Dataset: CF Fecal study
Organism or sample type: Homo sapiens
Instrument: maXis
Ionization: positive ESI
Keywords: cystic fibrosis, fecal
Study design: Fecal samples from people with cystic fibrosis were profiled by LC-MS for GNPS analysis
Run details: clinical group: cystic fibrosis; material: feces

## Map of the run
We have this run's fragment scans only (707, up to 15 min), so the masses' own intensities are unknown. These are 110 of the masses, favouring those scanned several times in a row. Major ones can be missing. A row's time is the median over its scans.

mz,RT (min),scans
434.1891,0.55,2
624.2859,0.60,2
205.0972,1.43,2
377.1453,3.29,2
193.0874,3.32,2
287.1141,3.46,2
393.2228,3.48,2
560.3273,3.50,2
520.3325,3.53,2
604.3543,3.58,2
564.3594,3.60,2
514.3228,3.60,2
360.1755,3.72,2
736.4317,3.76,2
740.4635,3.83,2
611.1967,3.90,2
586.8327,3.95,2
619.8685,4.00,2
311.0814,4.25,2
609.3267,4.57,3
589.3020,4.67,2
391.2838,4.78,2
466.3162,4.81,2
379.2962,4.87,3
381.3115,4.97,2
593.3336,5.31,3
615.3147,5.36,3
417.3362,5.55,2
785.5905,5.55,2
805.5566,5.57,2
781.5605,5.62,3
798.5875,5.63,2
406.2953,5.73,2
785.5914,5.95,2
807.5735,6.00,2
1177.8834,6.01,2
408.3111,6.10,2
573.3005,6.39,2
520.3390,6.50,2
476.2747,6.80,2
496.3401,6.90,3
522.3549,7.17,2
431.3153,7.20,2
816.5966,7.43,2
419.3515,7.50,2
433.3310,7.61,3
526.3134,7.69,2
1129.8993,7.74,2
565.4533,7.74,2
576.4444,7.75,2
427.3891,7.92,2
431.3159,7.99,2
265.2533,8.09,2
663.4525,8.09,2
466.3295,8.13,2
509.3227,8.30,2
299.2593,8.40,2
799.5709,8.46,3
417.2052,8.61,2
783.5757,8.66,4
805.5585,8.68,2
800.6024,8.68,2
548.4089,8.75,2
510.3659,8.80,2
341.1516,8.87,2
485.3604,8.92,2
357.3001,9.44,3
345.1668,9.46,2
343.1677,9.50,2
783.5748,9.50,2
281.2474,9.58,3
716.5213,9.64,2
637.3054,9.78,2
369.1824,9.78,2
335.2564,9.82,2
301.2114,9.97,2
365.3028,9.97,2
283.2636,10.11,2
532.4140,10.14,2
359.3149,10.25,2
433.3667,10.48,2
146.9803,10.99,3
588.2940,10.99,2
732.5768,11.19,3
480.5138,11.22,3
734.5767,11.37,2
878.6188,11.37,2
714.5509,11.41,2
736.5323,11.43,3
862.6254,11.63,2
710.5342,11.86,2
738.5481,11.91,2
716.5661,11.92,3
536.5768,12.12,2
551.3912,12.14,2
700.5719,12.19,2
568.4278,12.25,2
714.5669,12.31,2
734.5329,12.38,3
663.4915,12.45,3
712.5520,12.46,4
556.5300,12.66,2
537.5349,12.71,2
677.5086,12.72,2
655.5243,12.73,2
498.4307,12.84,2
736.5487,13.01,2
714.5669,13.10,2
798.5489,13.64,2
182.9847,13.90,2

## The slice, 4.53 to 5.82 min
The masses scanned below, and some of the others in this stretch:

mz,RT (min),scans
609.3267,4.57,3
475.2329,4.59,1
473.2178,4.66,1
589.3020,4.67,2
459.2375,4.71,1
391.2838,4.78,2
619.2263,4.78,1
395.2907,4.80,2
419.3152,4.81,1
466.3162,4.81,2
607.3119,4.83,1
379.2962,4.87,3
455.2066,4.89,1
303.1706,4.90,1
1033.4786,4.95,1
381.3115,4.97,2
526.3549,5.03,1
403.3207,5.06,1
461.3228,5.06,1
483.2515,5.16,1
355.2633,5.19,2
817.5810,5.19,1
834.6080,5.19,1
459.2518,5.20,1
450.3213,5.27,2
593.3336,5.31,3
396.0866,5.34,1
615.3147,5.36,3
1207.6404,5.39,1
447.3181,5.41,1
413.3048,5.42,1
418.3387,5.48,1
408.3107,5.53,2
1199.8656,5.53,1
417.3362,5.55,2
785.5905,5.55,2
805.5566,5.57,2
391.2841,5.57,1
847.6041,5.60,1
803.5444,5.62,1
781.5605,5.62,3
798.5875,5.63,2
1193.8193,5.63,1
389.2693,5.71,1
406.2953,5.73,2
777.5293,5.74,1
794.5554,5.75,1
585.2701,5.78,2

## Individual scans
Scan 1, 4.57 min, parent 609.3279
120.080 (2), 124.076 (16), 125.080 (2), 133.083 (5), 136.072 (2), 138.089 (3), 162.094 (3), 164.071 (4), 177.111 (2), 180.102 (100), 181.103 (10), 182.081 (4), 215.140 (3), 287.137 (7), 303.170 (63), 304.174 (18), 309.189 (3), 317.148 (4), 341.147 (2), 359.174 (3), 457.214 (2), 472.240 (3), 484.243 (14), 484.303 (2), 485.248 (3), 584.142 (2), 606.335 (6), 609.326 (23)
Ion C33H45N4O7+, likely [M+H]+ of C33H44N4O7; structure open. Confidence 0.85. Likely class: Tetrapyrroles and derivatives.
Assigned peaks:
124.076 = C7H10NO+
164.071 = C9H10NO2+
180.102 = C10H14NO2+
303.170 = C17H23N2O3+
484.243 = C26H34N3O6+
609.326 = precursor

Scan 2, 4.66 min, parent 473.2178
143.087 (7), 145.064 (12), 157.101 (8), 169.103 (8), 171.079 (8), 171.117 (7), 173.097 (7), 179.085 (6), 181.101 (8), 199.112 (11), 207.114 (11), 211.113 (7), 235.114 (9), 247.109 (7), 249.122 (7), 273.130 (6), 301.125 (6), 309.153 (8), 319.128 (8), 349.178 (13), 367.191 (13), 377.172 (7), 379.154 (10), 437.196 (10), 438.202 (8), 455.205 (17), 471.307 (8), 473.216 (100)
Tentative composition C26H33O8+. Confidence 0.67.
Possible structures for C26H32O8 [M+H]+ (probability):
8% Obacunoic acid, CC(C)(O)C1CC(=O)C2(C)C(CCC3(C)C(c4ccoc4)OC(=O)C4OC432)C1(C)C=CC(=O)O
8% deoxylimonoic acid, CC1=C2CC(=O)OC(c3ccoc3)C2(C)CCC1C12COC(=O)CC1OC(C)(C)C2CC(=O)O
4% 19-Oxocinobufotalin, CC(=O)OC1C(c2ccc(=O)oc2)C2(C)CCC3C(CCC4(O)CC(O)CCC34C=O)C23OC13
80% other
Assigned peaks:
145.064 = C10H9O+
157.101 = C12H13+
171.079 = C12H11O+
171.117 = C13H15+
173.097 = C12H13O+
179.085 = C14H11+
181.101 = C14H13+
199.112 = C14H15O+
211.113 = C15H15O+
309.153 = C13H25O8+
349.178 = C23H25O3+
367.191 = C23H27O4+
377.172 = C24H25O4+
379.154 = C23H23O5+
437.196 = C26H29O6+ (2 H2O lost)
438.202 = C26H30O6+•
455.205 = C26H31O7+ (H2O lost)
473.216 = precursor

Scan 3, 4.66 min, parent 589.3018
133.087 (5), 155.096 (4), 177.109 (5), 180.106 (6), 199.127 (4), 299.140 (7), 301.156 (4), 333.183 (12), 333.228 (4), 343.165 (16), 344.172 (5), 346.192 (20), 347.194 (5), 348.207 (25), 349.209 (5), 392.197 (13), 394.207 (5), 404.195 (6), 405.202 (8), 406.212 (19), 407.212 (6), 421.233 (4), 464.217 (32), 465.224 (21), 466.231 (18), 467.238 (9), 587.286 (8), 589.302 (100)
Ion C33H41N4O6+, likely [M+H]+ of C33H40N4O6; structure open. Confidence 0.82. Likely class: Tetrapyrroles and derivatives.
Possible structures for C33H40N4O6 [M+H]+ (probability):
13% CC=C1C(=CC2=NC(=Cc3[nH]c(CC4NC(=O)C(CC)=C4C)c(C)c3CCC(=O)O)C(CCC(=O)O)=C2C)NC(=O)C1C (in silico)
87% other
Assigned peaks:
299.140 = C17H19N2O3+
301.156 = C17H21N2O3+
343.165 = C19H23N2O4+
344.172 = C19H24N2O4+•
346.192 = C22H24N3O+
348.207 = C22H26N3O+
392.197 = C23H26N3O3+
394.207 = C20H30N2O6+•
404.195 = C24H26N3O3+
405.202 = C21H29N2O6+
406.212 = C24H28N3O3+
407.212 = C28H27N2O+
421.233 = C22H33N2O6+
464.217 = C26H30N3O5+
465.224 = C28H33O6+
466.231 = C26H32N3O5+
467.238 = C26H33N3O5+•
589.302 = precursor

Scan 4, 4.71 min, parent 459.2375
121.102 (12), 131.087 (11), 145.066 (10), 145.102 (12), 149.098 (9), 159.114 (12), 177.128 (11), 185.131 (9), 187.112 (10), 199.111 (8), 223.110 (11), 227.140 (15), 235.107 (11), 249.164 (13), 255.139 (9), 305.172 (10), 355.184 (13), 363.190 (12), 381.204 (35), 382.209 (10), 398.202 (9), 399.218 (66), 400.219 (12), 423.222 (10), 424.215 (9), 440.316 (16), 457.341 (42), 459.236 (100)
Tentative composition C26H35O7+.

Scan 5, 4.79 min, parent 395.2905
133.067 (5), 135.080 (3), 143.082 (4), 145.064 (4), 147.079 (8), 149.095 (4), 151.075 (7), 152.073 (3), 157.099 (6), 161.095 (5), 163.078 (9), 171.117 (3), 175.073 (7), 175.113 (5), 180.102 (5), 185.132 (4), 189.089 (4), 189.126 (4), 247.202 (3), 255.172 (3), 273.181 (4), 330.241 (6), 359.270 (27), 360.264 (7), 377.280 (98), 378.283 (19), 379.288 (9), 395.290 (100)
Tentative composition C22H39N2O4+. This ion alone may not settle the call. Confidence 0.74.
Assigned peaks:
143.082 = C6H11N2O2+
147.079 = C10H11O+
151.075 = C9H11O2+
175.113 = C12H15O+
180.102 = C10H14NO2+
273.181 = C13H25N2O4+
330.241 = C21H32NO2+
359.270 = C22H35N2O2+ (2 H2O lost)
377.280 = C22H37N2O3+ (H2O lost)
395.290 = precursor

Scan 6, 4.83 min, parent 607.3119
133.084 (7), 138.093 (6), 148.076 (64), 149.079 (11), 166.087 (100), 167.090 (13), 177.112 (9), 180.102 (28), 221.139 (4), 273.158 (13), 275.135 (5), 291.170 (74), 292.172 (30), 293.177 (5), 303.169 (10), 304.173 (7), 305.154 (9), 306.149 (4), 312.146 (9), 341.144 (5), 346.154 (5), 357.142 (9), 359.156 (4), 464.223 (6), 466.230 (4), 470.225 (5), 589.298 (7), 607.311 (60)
Tentative composition C33H43N4O7+. Confidence 0.88.
Assigned peaks:
148.076 = C9H10NO+
166.087 = C9H12NO2+
180.102 = C10H14NO2+
275.135 = C10H19N4O5+
291.170 = C16H23N2O3+
303.169 = C17H23N2O3+
305.154 = C21H21O2+
306.149 = C20H20NO2+
341.144 = C14H21N4O6+
346.154 = C21H20N3O2+
359.156 = C14H23N4O7+
464.223 = C31H30NO3+
470.225 = C25H32N3O6+
589.298 = C33H41N4O6+ (H2O lost)
607.311 = precursor

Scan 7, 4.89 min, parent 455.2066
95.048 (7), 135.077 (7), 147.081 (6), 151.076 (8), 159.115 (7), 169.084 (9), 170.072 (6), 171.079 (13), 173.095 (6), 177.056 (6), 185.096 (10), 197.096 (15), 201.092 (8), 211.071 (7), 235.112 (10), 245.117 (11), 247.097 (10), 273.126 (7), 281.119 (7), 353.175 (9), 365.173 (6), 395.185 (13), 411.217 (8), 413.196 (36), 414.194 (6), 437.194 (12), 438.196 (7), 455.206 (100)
Tentative composition C26H31O7+. Confidence 0.80.
Assigned peaks:
95.048 = C6H7O+
147.081 = C10H11O+
151.076 = C9H11O2+
170.072 = C12H10O+•
173.095 = C12H13O+
185.096 = C13H13O+
197.096 = C14H13O+
201.092 = C13H13O2+
235.112 = C17H15O+
245.117 = C15H17O3+
247.097 = C14H15O4+
273.126 = C20H17O+
281.119 = C18H17O3+
353.175 = C22H25O4+
365.173 = C23H25O4+ (C3H6O3 lost)
395.185 = C24H27O5+ (C2H4O2 lost)
411.217 = C25H31O5+ (CO2 lost)
413.196 = C24H29O6+ (C2H2O lost)
437.194 = C26H29O6+ (H2O lost)
455.206 = precursor

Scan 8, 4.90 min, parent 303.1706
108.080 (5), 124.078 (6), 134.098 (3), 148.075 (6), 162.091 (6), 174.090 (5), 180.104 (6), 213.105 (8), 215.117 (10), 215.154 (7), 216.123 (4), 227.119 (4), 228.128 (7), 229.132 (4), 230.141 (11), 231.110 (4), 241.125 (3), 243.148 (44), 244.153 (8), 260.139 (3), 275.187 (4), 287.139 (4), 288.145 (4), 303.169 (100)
Tentatively CCC1=C(C)C(=O)NC1=Cc1[nH]c(C)c(CCC(=O)O)c1C or a related isomer (C17H22N2O3, [M+H]+). Confidence 0.51. Likely class: Tetrapyrroles and derivatives.
Possible structures for C17H22N2O3 [M+H]+ (probability):
20% CCC1=C(C)C(=O)NC1=Cc1[nH]c(C)c(CCC(=O)O)c1C
4% CCC1=C(CC)C(=Cc2[nH]cc(CCC(=O)O)c2C)NC1=O
3% CCC1=C(C)C(=O)NC1=Cc1cc(C)c(CCCC(=O)O)[nH]1
73% other
Assigned peaks:
108.080 = C7H10N+
134.098 = C9H12N+
148.075 = C9H10NO+
162.091 = C10H12NO+
174.090 = C11H12NO+
215.117 = C13H15N2O+ (C4H8O2 lost)
215.154 = C14H19N2+ (C3H4O3 lost)
227.119 = C14H15N2O+ (C3H8O2 lost)
229.132 = C14H17N2O+ (C3H6O2 lost)
230.141 = C14H18N2O+•
243.148 = C15H19N2O+ (C2H4O2 lost)
287.139 = C16H19N2O3+ (CH4 lost)
303.169 = precursor

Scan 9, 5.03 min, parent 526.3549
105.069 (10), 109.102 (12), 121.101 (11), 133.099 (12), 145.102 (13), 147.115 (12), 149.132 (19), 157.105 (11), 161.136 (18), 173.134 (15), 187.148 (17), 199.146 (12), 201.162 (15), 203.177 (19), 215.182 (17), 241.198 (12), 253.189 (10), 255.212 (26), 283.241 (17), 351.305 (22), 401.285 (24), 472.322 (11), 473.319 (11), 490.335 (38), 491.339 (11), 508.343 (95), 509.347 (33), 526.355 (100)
Ion C29H52NO5S+, likely [M+H]+ of C29H51NO5S; structure open. Confidence 0.85. Likely class: Steroids and steroid derivatives.
Assigned peaks:
105.069 = C8H9+
109.102 = C8H13+
121.101 = C9H13+
145.102 = C11H13+
149.132 = C11H17+
157.105 = C9H17S+
161.136 = C9H21S+
187.148 = C14H19+
215.182 = C13H27S+
241.198 = C15H29S+
283.241 = C21H31+
401.285 = C26H41OS+
472.322 = C29H46NO2S+ (3 H2O lost)
490.335 = C29H48NO3S+ (2 H2O lost)
508.343 = C29H50NO4S+ (H2O lost)
526.355 = precursor

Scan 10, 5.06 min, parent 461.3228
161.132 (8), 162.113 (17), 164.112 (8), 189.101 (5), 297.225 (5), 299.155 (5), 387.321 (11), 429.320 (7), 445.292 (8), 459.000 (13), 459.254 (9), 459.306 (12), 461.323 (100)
Ion formula C26H46NaO5+; adduct and structure open. This ion alone may not settle the call.

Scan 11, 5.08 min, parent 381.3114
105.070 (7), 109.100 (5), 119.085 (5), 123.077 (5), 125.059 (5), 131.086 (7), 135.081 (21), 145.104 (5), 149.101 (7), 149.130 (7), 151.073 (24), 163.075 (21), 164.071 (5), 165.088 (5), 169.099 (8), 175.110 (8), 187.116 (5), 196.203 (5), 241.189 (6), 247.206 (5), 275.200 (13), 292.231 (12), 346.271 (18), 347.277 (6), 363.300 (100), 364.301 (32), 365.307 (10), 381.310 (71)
Tentative composition C22H41N2O3+. A better scan would help confirm this. Confidence 0.84.
Assigned peaks:
105.070 = C8H9+
119.085 = C9H11+
123.077 = C3H11N2O3+
125.059 = C7H9O2+
131.086 = C10H11+
135.081 = C9H11O+
163.075 = C10H11O2+
164.071 = C9H10NO2+
241.189 = C13H25N2O2+
247.206 = C17H27O+
363.300 = C22H39N2O2+ (H2O lost)
381.310 = precursor

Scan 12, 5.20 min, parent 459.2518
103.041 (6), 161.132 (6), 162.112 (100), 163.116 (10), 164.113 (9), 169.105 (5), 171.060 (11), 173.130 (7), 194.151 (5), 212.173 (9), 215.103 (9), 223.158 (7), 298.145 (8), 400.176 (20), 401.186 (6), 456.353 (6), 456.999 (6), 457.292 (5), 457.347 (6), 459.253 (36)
Precursor loses C3H9N to 400.176. Small ions: 161.132 C12H17+.

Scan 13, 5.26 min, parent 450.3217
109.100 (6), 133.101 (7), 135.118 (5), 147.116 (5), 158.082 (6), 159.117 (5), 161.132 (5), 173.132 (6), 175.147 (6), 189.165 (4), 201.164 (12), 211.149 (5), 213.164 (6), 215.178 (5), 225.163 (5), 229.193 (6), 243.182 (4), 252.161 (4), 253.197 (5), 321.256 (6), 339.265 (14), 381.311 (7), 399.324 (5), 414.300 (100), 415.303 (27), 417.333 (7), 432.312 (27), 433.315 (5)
[M+H]+ of C26H43NO5. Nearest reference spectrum Glycoursodeoxycholic acid, CC(CCC(=O)NCC(=O)O)C1CCC2C3C(O)CC4CC(O)CCC4(C)C3CCC12C; the fit is partial, so an isomer is as likely. Ambiguous: glycodeoxycholic acid (CC(CCC(=O)NCC(=O)O)C1CCC2C3CCC4CC(O)CCC4(C)C3CC(O)C12C) fits too. Compound class: Lipids and lipid-like molecules > Steroids and steroid derivatives.
Assigned peaks:
135.118 = C10H15+
147.116 = C11H15+
158.082 = C7H12NO3+
161.132 = C12H17+
173.132 = C13H17+
175.147 = C13H19+
201.164 = C15H21+
211.149 = C16H19+
213.164 = C16H21+
215.178 = C16H23+
225.163 = C17H21+
321.256 = C24H33+
414.300 = C26H40NO3+ (2 H2O lost)
432.312 = C26H42NO4+ (H2O lost)

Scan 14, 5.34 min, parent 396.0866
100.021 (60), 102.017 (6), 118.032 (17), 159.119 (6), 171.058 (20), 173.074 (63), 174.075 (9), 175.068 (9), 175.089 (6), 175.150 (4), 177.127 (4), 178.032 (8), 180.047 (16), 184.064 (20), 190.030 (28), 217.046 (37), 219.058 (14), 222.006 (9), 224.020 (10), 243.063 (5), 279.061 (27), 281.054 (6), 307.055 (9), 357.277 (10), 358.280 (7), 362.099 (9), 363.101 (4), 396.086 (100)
Precursor loses H2S to 362.099. Small ions: 102.017 C3H4NO3+. Formula candidates: C16H18N3O7S+, score 0.42.

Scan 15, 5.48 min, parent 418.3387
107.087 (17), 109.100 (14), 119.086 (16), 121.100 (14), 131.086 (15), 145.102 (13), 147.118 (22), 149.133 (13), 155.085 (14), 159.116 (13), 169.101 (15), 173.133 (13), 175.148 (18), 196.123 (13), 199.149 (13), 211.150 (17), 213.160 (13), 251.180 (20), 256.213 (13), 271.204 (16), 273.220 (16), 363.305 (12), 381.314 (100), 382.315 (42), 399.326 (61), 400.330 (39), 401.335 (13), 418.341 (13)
Ion formula C27H45O3+; adduct and structure open. The selected precursor is its M+1 isotope peak. Confidence 0.93.

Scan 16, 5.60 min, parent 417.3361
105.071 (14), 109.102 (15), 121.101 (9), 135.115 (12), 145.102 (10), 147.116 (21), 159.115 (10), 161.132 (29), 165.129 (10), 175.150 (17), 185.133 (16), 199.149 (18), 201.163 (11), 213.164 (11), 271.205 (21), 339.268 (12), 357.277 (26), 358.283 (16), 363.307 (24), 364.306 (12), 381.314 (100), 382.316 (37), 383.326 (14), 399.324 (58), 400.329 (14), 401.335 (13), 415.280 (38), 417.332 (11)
Ion formula C27H45O3+; adduct and structure open. Confidence 0.99. Likely class: Steroids and steroid derivatives.
Possible structures for C27H44O3 [M+H]+ (probability):
6% epoxy-7alpha-hydroxycholesterol, CC(CCC1OC1(C)C)C1CCC2C3C(O)C=C4CC(O)CCC4(C)C3CCC12C
5% Secalciferol, C=C1CCC(O)CC1=CC=C1CCCC2(C)C1CCC2C(C)CCC(O)C(C)(C)O
89% other
Assigned peaks:
105.071 = C8H9+
109.102 = C8H13+
121.101 = C9H13+
145.102 = C11H13+
147.116 = C11H15+
161.132 = C12H17+
185.133 = C14H17+
199.149 = C15H19+
201.163 = C15H21+
213.164 = C16H21+
271.205 = C19H27O+
339.268 = C24H35O+
357.277 = C24H37O2+ (C3H8O lost)
363.307 = C27H39+ (3 H2O lost)
381.314 = C27H41O+ (2 H2O lost)
399.324 = C27H43O2+ (H2O lost)
417.332 = precursor

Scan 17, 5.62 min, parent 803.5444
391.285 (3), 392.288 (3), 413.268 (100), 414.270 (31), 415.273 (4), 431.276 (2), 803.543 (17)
Ion formula C48H76NaO8+; adduct and structure open. Confidence 1.00.

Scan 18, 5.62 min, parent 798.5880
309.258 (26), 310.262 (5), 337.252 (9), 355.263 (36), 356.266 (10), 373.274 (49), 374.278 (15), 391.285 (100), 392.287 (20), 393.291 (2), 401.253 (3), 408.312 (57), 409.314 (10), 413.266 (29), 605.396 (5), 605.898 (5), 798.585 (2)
Ion formula C48H80NO8+; adduct and structure open. This ion alone may not settle the call. Confidence 0.96.
Assigned peaks:
309.258 = C23H33+
337.252 = C24H33O+
355.263 = C24H35O2+
373.274 = C24H37O3+
391.285 = C24H39O4+
408.312 = C24H42NO4+
413.266 = C26H37O4+
798.585 = precursor

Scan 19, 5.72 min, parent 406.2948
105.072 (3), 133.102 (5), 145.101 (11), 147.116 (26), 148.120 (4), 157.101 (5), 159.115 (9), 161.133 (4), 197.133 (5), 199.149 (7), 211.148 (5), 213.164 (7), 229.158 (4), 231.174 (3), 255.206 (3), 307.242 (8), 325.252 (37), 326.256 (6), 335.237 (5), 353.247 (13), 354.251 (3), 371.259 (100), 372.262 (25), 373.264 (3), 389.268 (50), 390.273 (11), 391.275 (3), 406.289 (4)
Ion formula C24H40NO4+; adduct and structure open. Confidence 1.00. Likely class: Steroids and steroid derivatives.
Assigned peaks:
133.102 = C10H13+
145.101 = C11H13+
147.116 = C11H15+
157.101 = C12H13+
161.133 = C12H17+
197.133 = C15H17+
199.149 = C15H19+
211.148 = C16H19+
213.164 = C16H21+
307.242 = C23H31+
325.252 = C23H33O+
335.237 = C24H31O+
353.247 = C24H33O2+ (2 H2O + NH3 lost)
371.259 = C24H35O3+ (H2O + NH3 lost)
389.268 = C24H37O4+ (NH3 lost)

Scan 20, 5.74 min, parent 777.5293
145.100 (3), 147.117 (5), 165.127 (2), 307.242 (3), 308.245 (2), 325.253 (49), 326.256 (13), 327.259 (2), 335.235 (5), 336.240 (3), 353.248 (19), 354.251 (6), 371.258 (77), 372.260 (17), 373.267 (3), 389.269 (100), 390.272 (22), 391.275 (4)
Ion formula C48H73O8+; adduct and structure open. Confidence 1.00. Likely class: Steroids and steroid derivatives.
Assigned peaks:
147.117 = C11H15+
325.253 = C23H33O+
335.235 = C24H31O+
353.248 = C24H33O2+
371.258 = C24H35O3+
389.269 = C24H37O4+

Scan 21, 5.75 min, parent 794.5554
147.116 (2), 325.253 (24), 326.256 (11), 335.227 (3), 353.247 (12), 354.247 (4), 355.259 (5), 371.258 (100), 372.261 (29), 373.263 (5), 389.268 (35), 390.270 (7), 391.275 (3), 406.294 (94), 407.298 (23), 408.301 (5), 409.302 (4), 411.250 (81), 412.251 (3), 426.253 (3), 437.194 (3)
Ion C48H76NO8+, likely [2M+NH4]+ of C24H36O4; structure open. Confidence 0.92. Likely class: Steroids and steroid derivatives. This ion alone may not settle the call.
Assigned peaks:
325.253 = C23H33O+
353.247 = C24H33O2+
354.247 = C16H36NO7+
371.258 = C24H35O3+
389.268 = C24H37O4+
406.294 = C24H40NO4+

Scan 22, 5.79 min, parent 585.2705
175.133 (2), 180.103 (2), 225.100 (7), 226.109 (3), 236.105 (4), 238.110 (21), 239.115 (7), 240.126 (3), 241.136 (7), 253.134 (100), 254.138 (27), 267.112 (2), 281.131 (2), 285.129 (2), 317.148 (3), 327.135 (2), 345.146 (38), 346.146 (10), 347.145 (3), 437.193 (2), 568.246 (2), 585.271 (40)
Ion C33H37N4O6+, likely [M+H]+ of C33H36N4O6; structure open. Confidence 0.96. Likely class: Tetrapyrroles and derivatives.
Possible structures for C33H36N4O6 [M+H]+ (probability):
7% C=CC1=C(C)C(=Cc2[nH]c(Cc3[nH]c(C=C4NC(=O)C(C)=C4CCC(=O)O)c(CCC(=O)O)c3C)c(C)c2C=C)NC1=O
6% C=CC1=C(C)C(=O)NC1=Cc1[nH]c(Cc2[nH]c(C=C3NC(=O)C(C)=C3CCC(=O)O)c(CCC(=O)O)c2C)c(C)c1C=C
5% C=CC1=C(C)C(=O)NC1=Cc1[nH]c(Cc2[nH]c(C=C3NC(=O)C(C)=C3CCC(=O)O)c(CCC(=O)O)c2C)c(C=C)c1C
82% other
Assigned peaks:
238.110 = C15H14N2O+•
253.134 = C16H17N2O+
345.146 = C18H21N2O5+
585.271 = precursor

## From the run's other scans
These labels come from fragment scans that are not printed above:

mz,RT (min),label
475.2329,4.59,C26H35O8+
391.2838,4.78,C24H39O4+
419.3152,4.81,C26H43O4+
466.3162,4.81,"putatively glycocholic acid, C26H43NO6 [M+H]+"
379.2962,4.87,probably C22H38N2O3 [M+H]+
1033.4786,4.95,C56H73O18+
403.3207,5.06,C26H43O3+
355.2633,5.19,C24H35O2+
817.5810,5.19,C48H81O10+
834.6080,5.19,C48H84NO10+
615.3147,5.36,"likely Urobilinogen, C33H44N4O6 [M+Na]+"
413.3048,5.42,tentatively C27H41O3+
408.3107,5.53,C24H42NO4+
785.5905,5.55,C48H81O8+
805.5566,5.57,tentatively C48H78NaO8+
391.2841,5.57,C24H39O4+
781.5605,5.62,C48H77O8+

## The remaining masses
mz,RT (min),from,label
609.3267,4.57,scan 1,probably C33H44N4O7 [M+H]+
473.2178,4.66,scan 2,tentatively C26H33O8+
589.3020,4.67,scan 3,probably C33H40N4O6 [M+H]+
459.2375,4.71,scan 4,tentatively C26H35O7+
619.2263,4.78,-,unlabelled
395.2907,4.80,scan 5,tentatively C22H39N2O4+
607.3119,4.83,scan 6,tentatively C33H43N4O7+
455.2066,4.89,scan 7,tentatively C26H31O7+
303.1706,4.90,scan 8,"tentatively CCC1=C(C)C(=O)NC1=Cc1[nH]c(C)c(CCC(=O)O)c1C or an isomer, C17H22N2O3 [M+H]+"
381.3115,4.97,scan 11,tentatively C22H41N2O3+
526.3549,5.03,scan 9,probably C29H51NO5S [M+H]+
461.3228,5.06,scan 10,probably C26H46NaO5+
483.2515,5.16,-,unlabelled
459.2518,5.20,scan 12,unlabelled
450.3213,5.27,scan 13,"tentatively Glycoursodeoxycholic acid or an isomer, C26H43NO5 [M+H]+"
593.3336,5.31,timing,probably [M+H]+ of the molecule that gives 615.3147 (likely Urobilinogen)
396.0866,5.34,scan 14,unlabelled
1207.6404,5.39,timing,probably [2M+Na]+ of the molecule that gives 615.3147 (likely Urobilinogen)
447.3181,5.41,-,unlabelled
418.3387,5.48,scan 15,perhaps an isotope peak of C27H45O3+
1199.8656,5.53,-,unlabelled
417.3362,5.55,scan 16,C27H45O3+
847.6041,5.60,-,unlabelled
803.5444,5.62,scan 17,C48H76NaO8+
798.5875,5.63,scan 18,probably C48H80NO8+
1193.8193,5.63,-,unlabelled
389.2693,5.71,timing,probably [M+H]+ of the molecule that gives 794.5554 (C24H36O4)
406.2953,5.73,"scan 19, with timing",probably [M+NH4]+ of the molecule that gives 794.5554 (C24H36O4)
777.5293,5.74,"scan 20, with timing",probably [2M+H]+ of the molecule that gives 794.5554 (C24H36O4)
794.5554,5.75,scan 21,probably C24H36O4 [2M+NH4]+
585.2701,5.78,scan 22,probably C33H36N4O6 [M+H]+

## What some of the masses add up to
- At 5.36 min, 3 masses probably come from one molecule, likely Urobilinogen (C33H44N4O6): 615.3147 [M+Na]+, 593.3336 [M+H]+ and 1207.6404 [2M+Na]+.
- At 5.75 min, 4 masses probably come from one molecule, C24H36O4: 794.5554 [2M+NH4]+, 389.2693 [M+H]+, 406.2953 [M+NH4]+ and 777.5293 [2M+H]+.